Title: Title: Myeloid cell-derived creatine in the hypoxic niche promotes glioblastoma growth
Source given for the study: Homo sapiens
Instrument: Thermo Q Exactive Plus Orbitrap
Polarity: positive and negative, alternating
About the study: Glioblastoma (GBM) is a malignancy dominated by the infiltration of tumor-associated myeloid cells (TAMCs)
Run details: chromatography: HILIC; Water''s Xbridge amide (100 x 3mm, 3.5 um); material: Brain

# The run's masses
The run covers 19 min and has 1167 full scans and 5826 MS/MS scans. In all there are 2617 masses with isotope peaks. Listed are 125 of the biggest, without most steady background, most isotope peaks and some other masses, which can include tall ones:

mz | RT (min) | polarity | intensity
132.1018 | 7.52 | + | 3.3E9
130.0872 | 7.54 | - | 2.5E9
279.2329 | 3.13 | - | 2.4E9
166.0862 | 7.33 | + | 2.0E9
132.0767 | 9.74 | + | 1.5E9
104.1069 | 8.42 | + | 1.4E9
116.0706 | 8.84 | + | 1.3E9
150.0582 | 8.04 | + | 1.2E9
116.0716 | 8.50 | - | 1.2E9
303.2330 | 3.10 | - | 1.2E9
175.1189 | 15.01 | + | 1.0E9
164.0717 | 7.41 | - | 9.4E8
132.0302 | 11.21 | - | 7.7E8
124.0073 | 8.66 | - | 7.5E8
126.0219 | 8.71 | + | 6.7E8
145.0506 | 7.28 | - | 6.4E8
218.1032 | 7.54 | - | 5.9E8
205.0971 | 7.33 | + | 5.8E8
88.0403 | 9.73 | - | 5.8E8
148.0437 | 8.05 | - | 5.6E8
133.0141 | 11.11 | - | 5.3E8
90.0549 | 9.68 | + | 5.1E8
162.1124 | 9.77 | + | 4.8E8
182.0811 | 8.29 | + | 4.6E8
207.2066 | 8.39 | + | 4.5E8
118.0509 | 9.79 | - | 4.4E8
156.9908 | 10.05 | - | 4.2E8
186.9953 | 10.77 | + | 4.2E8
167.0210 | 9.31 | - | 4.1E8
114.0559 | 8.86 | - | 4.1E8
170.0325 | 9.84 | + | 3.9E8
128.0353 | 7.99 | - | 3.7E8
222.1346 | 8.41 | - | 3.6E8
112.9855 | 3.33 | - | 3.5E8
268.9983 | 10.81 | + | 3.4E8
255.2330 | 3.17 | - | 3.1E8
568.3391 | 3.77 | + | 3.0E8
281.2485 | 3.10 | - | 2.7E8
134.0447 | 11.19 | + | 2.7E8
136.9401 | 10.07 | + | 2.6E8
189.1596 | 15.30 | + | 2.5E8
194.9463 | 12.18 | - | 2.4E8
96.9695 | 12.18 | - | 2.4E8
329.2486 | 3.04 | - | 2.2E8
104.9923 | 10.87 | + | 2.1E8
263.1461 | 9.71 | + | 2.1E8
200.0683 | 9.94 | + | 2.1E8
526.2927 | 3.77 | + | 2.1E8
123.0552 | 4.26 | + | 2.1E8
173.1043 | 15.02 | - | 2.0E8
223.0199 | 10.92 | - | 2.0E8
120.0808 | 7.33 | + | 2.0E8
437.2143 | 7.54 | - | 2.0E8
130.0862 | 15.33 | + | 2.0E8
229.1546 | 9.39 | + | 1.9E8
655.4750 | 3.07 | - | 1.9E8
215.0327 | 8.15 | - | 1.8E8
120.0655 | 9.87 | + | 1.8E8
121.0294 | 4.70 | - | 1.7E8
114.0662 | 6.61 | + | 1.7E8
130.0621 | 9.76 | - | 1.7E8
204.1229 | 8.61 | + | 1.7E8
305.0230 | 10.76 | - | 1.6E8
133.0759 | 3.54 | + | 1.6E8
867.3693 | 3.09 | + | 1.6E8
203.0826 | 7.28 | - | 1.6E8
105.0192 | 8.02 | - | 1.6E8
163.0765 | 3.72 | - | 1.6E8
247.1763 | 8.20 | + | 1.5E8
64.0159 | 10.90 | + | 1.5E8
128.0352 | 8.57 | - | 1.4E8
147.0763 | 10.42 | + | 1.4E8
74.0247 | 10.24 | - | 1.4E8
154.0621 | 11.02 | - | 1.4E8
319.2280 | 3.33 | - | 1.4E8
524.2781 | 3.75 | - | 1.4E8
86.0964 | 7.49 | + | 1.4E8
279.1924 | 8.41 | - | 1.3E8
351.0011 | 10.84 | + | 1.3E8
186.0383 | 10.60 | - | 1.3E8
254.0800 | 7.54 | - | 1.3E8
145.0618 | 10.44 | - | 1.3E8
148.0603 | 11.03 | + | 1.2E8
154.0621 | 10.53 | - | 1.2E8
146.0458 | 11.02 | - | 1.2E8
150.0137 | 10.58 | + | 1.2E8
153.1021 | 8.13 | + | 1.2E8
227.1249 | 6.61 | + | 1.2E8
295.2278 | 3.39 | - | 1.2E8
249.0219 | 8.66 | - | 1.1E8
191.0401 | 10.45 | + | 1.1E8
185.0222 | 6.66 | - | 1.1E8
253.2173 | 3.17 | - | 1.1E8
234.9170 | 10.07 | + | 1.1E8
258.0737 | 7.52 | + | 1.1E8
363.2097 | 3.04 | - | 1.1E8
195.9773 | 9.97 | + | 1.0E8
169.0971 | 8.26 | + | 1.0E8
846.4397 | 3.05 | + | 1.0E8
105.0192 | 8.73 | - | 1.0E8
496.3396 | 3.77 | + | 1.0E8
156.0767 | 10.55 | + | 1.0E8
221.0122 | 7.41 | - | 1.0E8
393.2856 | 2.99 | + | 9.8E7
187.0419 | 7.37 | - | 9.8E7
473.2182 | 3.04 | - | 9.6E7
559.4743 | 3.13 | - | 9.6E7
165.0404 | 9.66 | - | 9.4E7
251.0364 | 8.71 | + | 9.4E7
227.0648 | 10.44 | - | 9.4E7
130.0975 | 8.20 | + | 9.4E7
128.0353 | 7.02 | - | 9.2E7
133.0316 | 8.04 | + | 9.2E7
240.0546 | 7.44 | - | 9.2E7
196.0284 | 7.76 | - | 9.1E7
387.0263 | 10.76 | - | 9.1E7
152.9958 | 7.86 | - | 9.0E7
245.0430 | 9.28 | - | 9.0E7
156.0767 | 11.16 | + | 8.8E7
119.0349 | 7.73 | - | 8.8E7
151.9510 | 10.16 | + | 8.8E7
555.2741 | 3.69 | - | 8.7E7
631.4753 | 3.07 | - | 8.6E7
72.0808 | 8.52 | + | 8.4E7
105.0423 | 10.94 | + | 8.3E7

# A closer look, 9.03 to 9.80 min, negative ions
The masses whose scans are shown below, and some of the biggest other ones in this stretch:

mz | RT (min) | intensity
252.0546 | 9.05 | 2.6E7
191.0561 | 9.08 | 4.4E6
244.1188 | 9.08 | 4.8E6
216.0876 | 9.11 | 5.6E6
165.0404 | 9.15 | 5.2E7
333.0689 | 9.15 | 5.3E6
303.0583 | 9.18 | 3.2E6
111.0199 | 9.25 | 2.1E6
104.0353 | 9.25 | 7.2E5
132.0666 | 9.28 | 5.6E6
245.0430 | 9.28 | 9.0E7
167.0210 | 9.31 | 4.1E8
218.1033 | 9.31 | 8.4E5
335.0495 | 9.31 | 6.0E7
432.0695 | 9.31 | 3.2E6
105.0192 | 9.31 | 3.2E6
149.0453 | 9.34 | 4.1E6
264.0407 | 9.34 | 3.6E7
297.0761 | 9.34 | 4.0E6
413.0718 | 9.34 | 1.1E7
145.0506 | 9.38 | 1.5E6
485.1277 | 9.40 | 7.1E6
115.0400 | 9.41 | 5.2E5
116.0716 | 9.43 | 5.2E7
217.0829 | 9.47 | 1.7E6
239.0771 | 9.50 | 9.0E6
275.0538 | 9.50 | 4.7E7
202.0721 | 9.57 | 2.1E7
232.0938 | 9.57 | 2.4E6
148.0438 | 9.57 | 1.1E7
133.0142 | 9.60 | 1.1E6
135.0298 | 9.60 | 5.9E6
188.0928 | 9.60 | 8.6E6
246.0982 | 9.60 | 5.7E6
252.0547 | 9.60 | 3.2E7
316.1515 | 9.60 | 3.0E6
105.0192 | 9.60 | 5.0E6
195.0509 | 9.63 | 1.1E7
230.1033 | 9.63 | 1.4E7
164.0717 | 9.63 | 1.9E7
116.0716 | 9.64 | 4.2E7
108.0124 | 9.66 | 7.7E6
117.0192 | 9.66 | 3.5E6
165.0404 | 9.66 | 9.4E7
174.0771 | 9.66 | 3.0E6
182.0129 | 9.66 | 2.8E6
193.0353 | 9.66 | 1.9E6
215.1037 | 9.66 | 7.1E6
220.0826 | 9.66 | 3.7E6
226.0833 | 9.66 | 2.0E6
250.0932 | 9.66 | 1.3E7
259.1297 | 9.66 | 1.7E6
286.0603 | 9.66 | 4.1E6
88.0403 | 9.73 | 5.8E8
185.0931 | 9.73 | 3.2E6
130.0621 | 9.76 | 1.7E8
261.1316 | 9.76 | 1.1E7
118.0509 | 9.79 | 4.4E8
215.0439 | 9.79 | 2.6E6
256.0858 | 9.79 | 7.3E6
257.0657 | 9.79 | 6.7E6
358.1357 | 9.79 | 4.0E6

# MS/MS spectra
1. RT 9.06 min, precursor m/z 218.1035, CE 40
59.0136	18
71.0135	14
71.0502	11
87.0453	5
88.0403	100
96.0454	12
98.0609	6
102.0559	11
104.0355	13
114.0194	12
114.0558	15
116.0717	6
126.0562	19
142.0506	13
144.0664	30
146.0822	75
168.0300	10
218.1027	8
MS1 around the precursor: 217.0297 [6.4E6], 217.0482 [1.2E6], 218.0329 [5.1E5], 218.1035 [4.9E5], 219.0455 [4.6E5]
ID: Tentative composition C9H16NO5-. This spectrum alone may not be enough to confirm it. Estimated probability 0.72. The spectrum may be mixed.
Peaks: 59.0136: C2H3O2-; 71.0135: C3H3O2-; 71.0502: C4H7O-; 87.0453: C4H7O2-; 88.0403: C3H6NO2-; 96.0454: C5H6NO-; 98.0609: C5H8NO-; 102.0559: C4H8NO2-; 104.0355: C3H6NO3-; 114.0194: C4H4NO3-; 114.0558: C5H8NO2-; 116.0717: C5H10NO2-; 126.0562: C6H8NO2- (C3H8O3 lost); 142.0506: C6H8NO3- (C3H8O2 lost); 144.0664: C6H10NO3- (C3H6O2 lost); 146.0822: C6H12NO3- (C3H4O2 lost); 218.1027: C9H16NO5- (precursor)

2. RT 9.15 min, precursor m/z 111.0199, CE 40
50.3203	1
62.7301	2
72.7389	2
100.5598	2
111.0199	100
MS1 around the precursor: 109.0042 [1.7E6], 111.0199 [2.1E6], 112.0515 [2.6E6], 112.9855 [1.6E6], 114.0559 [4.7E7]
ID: The ion is C4H3N2O2-. A better scan would help confirm this.

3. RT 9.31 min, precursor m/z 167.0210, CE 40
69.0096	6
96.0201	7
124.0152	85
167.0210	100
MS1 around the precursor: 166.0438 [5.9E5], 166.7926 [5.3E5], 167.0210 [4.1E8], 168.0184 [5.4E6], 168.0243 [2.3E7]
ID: The ion is C5H3N4O3-. May be an in-source fragment. Estimated probability 1.00.
Peaks: 69.0096: C2HN2O- (C3H2N2O2 lost); 96.0201: C3H2N3O- (C2HNO2 lost); 124.0152: C4H2N3O2- (HNCO lost); 167.0210: C5H3N4O3- (precursor)

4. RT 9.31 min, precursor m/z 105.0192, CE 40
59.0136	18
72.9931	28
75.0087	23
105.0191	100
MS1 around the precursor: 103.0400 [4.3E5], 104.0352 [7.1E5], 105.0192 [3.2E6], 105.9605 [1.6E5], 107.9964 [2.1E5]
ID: The ion is C3H5O4-. Estimated probability 1.00.
Peaks: 59.0136: C2H3O2- (CH2O2 lost); 72.9931: C2HO3- (CH4O lost); 75.0087: C2H3O3- (CH2O lost); 105.0191: C3H5O4- (precursor)

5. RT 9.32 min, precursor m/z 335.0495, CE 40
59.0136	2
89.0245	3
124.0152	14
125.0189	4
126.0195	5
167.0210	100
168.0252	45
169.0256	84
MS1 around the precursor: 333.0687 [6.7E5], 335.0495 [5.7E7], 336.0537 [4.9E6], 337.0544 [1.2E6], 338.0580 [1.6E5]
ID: The ion is C10H7N8O6-. Estimated probability 0.98.
Peaks: 124.0152: C4H2N3O2-; 126.0195: C5H4NO3-; 167.0210: C5H3N4O3-; 169.0256: C6H5N2O4-

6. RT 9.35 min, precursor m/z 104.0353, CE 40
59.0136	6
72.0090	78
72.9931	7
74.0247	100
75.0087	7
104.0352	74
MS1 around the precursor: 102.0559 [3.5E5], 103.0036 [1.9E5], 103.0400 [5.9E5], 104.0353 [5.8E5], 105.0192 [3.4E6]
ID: The ion is C3H6NO3-. Estimated probability 1.00. Class: Carboxylic acids and derivatives. May be an in-source fragment.
Peaks: 59.0136: C2H3O2- (CH3NO lost); 72.0090: C2H2NO2- (CH4O lost); 72.9931: C2HO3- (CH5N lost); 74.0247: C2H4NO2- (CH2O lost); 75.0087: C2H3O3- (CH3N lost); 104.0352: C3H6NO3- (precursor)

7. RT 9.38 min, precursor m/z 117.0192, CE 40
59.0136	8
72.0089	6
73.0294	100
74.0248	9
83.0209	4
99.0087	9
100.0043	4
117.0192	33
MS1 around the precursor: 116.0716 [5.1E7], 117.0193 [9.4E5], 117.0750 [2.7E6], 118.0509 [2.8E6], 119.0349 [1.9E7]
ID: The ion is C4H5O4-. Estimated probability 1.00.
Peaks: 59.0136: C2H3O2- (C2H2O2 lost); 73.0294: C3H5O2- (CO2 lost); 99.0087: C4H3O3- (H2O lost); 117.0192: C4H5O4- (precursor)

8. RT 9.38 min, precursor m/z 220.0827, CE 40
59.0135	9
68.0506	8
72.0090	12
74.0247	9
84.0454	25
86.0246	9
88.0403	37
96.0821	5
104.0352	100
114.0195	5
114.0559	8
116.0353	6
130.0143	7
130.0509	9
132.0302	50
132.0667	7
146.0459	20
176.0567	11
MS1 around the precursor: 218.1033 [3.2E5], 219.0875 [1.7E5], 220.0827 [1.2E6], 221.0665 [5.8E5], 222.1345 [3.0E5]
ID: The ion is C8H14NO6-. Estimated probability 1.00.
Peaks: 59.0135: C2H3O2-; 68.0506: C4H6N-; 72.0090: C2H2NO2-; 74.0247: C2H4NO2-; 84.0454: C4H6NO-; 86.0246: C3H4NO2-; 88.0403: C3H6NO2-; 96.0821: C6H10N-; 104.0352: C3H6NO3-; 114.0195: C4H4NO3-; 114.0559: C5H8NO2-; 116.0353: C4H6NO3-; 130.0143: C4H4NO4- (C4H10O2 lost); 130.0509: C5H8NO3- (C3H6O3 lost); 132.0302: C4H6NO4- (C4H8O2 lost); 132.0667: C5H10NO3- (C3H4O3 lost); 146.0459: C5H8NO4- (C3H6O2 lost); 176.0567: C6H10NO5- (C2H4O lost)

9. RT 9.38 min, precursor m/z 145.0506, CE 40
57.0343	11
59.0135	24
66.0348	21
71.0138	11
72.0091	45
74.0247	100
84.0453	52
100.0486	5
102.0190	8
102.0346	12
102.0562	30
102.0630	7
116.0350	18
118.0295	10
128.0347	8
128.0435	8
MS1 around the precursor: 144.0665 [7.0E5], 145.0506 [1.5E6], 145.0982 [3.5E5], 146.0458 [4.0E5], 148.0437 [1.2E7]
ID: Tentative composition C6H9O4-. Some main peaks are unassigned, so the spectrum may be mixed.

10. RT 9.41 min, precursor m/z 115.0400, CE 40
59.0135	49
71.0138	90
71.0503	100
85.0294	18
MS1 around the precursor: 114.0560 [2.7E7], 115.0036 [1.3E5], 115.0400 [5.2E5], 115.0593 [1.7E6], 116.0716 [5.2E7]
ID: The ion is C5H7O3-. Estimated probability 1.00.
Peaks: 59.0135: C2H3O2- (C3H4O lost); 71.0138: C3H3O2- (C2H4O lost); 71.0503: C4H7O- (CO2 lost); 85.0294: C4H5O2- (CH2O lost)

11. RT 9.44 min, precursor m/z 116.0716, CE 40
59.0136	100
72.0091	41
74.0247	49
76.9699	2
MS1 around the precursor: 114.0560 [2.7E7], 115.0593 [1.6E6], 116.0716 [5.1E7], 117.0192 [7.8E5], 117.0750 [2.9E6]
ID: The ion is C5H10NO2-. Estimated probability 1.00.
Peaks: 59.0136: C2H3O2- (C3H7N lost); 72.0091: C2H2NO2- (C3H8 lost); 74.0247: C2H4NO2- (C3H6 lost)

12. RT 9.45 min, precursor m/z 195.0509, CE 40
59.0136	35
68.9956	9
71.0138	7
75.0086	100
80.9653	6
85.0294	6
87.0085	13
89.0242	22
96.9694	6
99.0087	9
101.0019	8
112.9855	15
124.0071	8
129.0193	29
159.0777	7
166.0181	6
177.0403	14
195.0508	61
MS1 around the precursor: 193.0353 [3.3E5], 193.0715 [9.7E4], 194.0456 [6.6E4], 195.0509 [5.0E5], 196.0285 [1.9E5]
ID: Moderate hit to Gluconic acid, C(O)(CO)C(O)C(O)C(O)C(=O)O; C6H12O7 as [M-H]-. The formula is firmer than the structure. Class: Organic oxygen compounds / Organooxygen compounds.
Peaks: 59.0136: C2H3O2-; 71.0138: C3H3O2-; 75.0086: C2H3O3-; 85.0294: C4H5O2-; 87.0085: C3H3O3-; 89.0242: C3H5O3-; 99.0087: C4H3O3-; 129.0193: C5H5O4-; 177.0403: C6H9O6- (H2O lost); 195.0508: C6H11O7- (precursor)

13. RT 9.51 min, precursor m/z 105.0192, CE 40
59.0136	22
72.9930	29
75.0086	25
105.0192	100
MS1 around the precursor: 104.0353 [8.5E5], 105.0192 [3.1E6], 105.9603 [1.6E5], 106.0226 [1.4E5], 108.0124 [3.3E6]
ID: The ion is C3H5O4-. Estimated probability 1.00.
Peaks: 59.0136: C2H3O2- (CH2O2 lost); 72.9930: C2HO3- (CH4O lost); 75.0086: C2H3O3- (CH2O lost); 105.0192: C3H5O4- (precursor)

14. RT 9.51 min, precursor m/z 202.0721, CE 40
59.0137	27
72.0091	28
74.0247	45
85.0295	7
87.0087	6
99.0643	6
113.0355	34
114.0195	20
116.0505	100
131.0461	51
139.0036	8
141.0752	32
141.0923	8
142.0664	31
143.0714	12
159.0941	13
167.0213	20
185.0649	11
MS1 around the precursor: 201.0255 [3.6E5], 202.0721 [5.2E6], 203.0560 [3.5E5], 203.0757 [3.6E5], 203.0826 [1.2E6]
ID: Tentative composition C8H12NO5-.

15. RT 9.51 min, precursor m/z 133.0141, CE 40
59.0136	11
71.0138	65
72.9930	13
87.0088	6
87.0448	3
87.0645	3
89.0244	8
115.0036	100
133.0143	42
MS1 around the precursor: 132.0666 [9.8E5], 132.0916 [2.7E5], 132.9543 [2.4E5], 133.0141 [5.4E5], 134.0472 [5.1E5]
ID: The ion is C4H5O5-. Estimated probability 1.00.
Peaks: 59.0136: C2H3O2- (C2H2O3 lost); 71.0138: C3H3O2- (CH2O3 lost); 72.9930: C2HO3- (C2H4O2 lost); 87.0088: C3H3O3- (CH2O2 lost); 89.0244: C3H5O3- (CO2 lost); 115.0036: C4H3O4- (H2O lost); 133.0143: C4H5O5- (precursor)

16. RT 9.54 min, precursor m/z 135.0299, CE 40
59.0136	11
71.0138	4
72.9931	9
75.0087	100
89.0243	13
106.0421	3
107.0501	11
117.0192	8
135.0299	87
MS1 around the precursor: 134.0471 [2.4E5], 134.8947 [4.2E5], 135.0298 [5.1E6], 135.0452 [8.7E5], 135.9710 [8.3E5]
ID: Level 2: Threonic acid | C4H8O5 | [M-H]- | O=C(O)C(O)C(O)CO. Belongs to Organooxygen compounds.
Peaks: 59.0136: C2H3O2- acetate or sugar cross-ring ion; 71.0138: C3H3O2- (CH2O2 + H2O lost); 72.9931: C2HO3- (C2H6O2 lost); 75.0087: C2H3O3- (C2H4O2 lost); 89.0243: C3H5O3- (CH2O2 lost); 117.0192: C4H5O4- (H2O lost); 135.0299: C4H7O5- (precursor)

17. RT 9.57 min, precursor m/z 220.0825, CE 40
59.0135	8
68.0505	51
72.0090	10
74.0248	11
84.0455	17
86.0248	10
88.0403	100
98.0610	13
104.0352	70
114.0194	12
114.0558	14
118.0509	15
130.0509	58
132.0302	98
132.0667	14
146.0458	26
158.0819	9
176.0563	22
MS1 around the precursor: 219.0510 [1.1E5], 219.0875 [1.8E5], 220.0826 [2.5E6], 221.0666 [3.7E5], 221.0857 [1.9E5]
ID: The ion is C8H14NO6-. Estimated probability 1.00. Class: Carboxylic acids and derivatives.
Peaks: 59.0135: C2H3O2-; 68.0505: C4H6N-; 72.0090: C2H2NO2-; 74.0248: C2H4NO2-; 84.0455: C4H6NO-; 86.0248: C3H4NO2-; 88.0403: C3H6NO2-; 98.0610: C5H8NO-; 104.0352: C3H6NO3-; 114.0194: C4H4NO3-; 114.0558: C5H8NO2-; 118.0509: C4H8NO3-; 130.0509: C5H8NO3- (C3H6O3 lost); 132.0302: C4H6NO4- (C4H8O2 lost); 132.0667: C5H10NO3- (C3H4O3 lost); 146.0458: C5H8NO4- (C3H6O2 lost); 158.0819: C7H12NO3- (CH2O3 lost); 176.0563: C6H10NO5- (C2H4O lost)

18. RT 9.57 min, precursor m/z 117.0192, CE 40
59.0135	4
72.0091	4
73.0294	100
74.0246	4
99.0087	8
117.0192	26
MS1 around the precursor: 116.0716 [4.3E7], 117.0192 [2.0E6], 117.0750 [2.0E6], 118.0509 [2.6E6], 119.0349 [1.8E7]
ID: The ion is C4H5O4-. Estimated probability 1.00.
Peaks: 59.0135: C2H3O2- (C2H2O2 lost); 73.0294: C3H5O2- (CO2 lost); 99.0087: C4H3O3- (H2O lost); 117.0192: C4H5O4- (precursor)

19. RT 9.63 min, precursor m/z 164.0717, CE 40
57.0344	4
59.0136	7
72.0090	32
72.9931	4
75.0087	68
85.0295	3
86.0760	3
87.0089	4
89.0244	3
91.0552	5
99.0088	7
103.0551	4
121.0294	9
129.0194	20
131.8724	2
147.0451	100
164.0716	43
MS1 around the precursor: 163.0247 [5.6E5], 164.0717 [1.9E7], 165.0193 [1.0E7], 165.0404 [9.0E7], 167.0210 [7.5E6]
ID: Phenylalanine, NC(Cc1ccccc1)C(=O)O; C9H11NO2, [M-H]-. No standard was run. Estimated probability 0.94. Class: Carboxylic acids and derivatives.
Peaks: 59.0136: C2H3O2- acetate or sugar cross-ring ion; 72.0090: C2H2NO2- (C7H8 lost); 91.0552: C7H7- (piece *Cc1ccccc1); 103.0551: C8H7- (CH3NO2 lost); 121.0294: C7H5O2- (C2H5N lost); 147.0451: C9H7O2- (NH3 lost); 164.0716: C9H10NO2- (precursor)
Possible structures for C9H11NO2 [M-H]- (probability): Phenylalanine, NC(Cc1ccccc1)C(=O)O (94%); none of these (6%)

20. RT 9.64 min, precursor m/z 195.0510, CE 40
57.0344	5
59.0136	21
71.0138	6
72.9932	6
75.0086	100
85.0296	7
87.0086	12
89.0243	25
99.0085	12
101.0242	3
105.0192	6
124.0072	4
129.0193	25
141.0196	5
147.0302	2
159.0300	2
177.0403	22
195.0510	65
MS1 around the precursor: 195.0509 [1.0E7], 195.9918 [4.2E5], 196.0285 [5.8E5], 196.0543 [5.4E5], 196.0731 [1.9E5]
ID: Comes out with scan 16, and the two masses fit one molecule, C4H8O5, as [M-H]- there and [M+CH3COO]- here. Going by this scan only: Level 3: C6H12O7 | [M-H]- | Gluconic acid or isomer | O=C(O)C(O)C(O)C(O)C(O)CO. Belongs to Organic oxygen compounds > Organooxygen compounds.
Peaks: 57.0344: C3H5O-; 59.0136: C2H3O2-; 71.0138: C3H3O2-; 72.9932: C2HO3-; 75.0086: C2H3O3-; 85.0296: C4H5O2-; 87.0086: C3H3O3-; 89.0243: C3H5O3-; 99.0085: C4H3O3-; 101.0242: C4H5O3- (C2H6O4 lost); 129.0193: C5H5O4-; 159.0300: C6H7O5- (2 H2O lost); 177.0403: C6H9O6- (H2O lost); 195.0510: C6H11O7- (precursor)

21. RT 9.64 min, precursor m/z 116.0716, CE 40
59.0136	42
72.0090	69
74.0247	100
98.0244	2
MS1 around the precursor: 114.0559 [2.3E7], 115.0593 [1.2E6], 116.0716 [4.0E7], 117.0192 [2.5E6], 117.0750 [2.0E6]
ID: The ion is C5H10NO2-. Estimated probability 1.00. Class: Carboxylic acids and derivatives.
Peaks: 59.0136: C2H3O2- (C3H7N lost); 72.0090: C2H2NO2- (C3H8 lost); 74.0247: C2H4NO2- (C3H6 lost)

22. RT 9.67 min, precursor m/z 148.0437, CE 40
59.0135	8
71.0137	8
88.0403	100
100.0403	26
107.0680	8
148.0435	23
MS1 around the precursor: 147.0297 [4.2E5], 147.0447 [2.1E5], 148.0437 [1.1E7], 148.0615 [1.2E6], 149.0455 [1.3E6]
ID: Ion C5H10NO2S-, likely [M-H]- of C5H11NO2S; structure open. Estimated probability 0.91.
Peaks: 59.0135: C2H3O2- (C3H7NS lost); 71.0137: C3H3O2- (C2H7NS lost); 88.0403: C3H6NO2- (C2H4S lost); 100.0403: C4H6NO2- (CH4S lost); 148.0435: C5H10NO2S- (precursor)

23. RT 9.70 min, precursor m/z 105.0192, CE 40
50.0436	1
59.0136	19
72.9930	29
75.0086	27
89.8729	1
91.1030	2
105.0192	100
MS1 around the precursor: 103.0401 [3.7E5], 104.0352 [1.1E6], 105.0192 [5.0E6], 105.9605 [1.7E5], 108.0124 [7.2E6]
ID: The ion is C3H5O4-. Estimated probability 1.00.
Peaks: 59.0136: C2H3O2- (CH2O2 lost); 72.9930: C2HO3- (CH4O lost); 75.0086: C2H3O3- (CH2O lost); 105.0192: C3H5O4- (precursor)

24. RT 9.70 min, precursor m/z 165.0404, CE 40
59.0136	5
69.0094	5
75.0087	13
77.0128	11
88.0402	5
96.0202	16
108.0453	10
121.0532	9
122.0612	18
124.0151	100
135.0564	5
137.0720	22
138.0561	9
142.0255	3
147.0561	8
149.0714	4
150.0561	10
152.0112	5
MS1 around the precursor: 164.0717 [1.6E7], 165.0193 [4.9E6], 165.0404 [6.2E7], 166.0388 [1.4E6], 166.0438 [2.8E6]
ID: Tentative composition C5H9O6-. Some main peaks are unassigned, so the spectrum may be mixed.

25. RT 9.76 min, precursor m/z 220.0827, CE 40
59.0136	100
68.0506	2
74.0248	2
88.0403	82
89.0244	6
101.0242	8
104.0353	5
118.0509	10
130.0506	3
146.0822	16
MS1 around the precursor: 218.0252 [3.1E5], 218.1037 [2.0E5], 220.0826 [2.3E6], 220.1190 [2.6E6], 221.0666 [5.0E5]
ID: The ion is C8H14NO6-. Estimated probability 0.97.
Peaks: 59.0136: C2H3O2-; 88.0403: C3H6NO2-; 89.0244: C3H5O3-; 101.0242: C4H5O3-; 104.0353: C3H6NO3-; 118.0509: C4H8NO3-; 146.0822: C6H12NO3- (C2H2O3 lost)

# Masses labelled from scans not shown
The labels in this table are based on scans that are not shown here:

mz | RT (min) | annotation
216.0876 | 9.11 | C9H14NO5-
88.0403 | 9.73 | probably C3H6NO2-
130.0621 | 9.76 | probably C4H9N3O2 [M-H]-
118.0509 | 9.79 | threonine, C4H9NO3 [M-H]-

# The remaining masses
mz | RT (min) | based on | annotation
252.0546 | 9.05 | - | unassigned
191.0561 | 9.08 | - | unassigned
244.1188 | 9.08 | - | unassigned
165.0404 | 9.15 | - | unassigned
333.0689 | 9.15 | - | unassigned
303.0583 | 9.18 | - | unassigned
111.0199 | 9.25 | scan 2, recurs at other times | probably C4H3N2O2- (perhaps background, or a peak's tail)
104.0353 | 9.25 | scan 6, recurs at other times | C3H6NO3- (perhaps background, or a peak's tail)
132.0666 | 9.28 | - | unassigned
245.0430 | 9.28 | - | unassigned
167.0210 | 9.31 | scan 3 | C5H3N4O3-
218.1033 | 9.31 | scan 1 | tentatively C9H16NO5- (the spectrum may be mixed)
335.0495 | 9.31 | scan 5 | C10H7N8O6-
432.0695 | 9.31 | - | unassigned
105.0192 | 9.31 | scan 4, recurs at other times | C3H5O4- (perhaps background, or a peak's tail)
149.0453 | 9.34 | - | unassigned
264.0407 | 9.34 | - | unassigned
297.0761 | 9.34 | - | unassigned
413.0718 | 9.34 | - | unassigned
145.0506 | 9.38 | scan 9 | tentatively C6H9O4- (the spectrum may be mixed)
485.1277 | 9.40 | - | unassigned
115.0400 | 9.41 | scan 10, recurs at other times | C5H7O3- (perhaps background, or a peak's tail)
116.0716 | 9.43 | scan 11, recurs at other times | C5H10NO2- (perhaps background, or a peak's tail)
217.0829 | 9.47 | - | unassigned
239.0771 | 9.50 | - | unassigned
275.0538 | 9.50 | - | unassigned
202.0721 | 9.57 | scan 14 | tentatively C8H12NO5-
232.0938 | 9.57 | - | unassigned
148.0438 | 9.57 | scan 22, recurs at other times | probably C5H11NO2S [M-H]- (perhaps background, or a peak's tail)
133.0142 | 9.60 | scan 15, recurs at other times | C4H5O5- (perhaps background, or a peak's tail)
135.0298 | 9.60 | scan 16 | putatively Threonic acid, C4H8O5 [M-H]-
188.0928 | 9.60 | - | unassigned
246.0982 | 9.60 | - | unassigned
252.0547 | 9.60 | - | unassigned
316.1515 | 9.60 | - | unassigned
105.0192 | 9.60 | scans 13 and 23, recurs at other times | C3H5O4- (perhaps background, or a peak's tail)
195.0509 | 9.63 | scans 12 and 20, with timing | tentatively Gluconic acid or an isomer, C6H12O7 [M-H]-, though it may just be [M+CH3COO]- of the molecule that gives 135.0298 (putatively Threonic acid)
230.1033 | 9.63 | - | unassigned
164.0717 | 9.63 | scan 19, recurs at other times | Phenylalanine, C9H11NO2 [M-H]- (perhaps background, or a peak's tail)
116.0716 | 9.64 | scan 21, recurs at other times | C5H10NO2- (perhaps background, or a peak's tail)
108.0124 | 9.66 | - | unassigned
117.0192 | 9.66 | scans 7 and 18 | C4H5O4-
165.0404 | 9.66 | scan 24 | tentatively C5H9O6- (the spectrum may be mixed)
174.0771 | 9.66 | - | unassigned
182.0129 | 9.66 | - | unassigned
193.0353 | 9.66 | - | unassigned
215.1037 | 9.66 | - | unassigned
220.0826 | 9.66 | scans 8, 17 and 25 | C8H14NO6-
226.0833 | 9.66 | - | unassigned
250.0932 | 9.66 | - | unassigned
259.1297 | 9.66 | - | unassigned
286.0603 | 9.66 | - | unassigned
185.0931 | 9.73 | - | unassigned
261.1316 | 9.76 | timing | probably [2M-H]- of the molecule that gives 130.0621 (C4H9N3O2)
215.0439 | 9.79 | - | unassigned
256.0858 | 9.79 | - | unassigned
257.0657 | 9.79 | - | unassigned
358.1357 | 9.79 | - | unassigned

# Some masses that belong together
- At 9.76 min, 2 masses probably come from one molecule, C4H9N3O2: 130.0621 [M-H]- and 261.1316 [2M-H]-.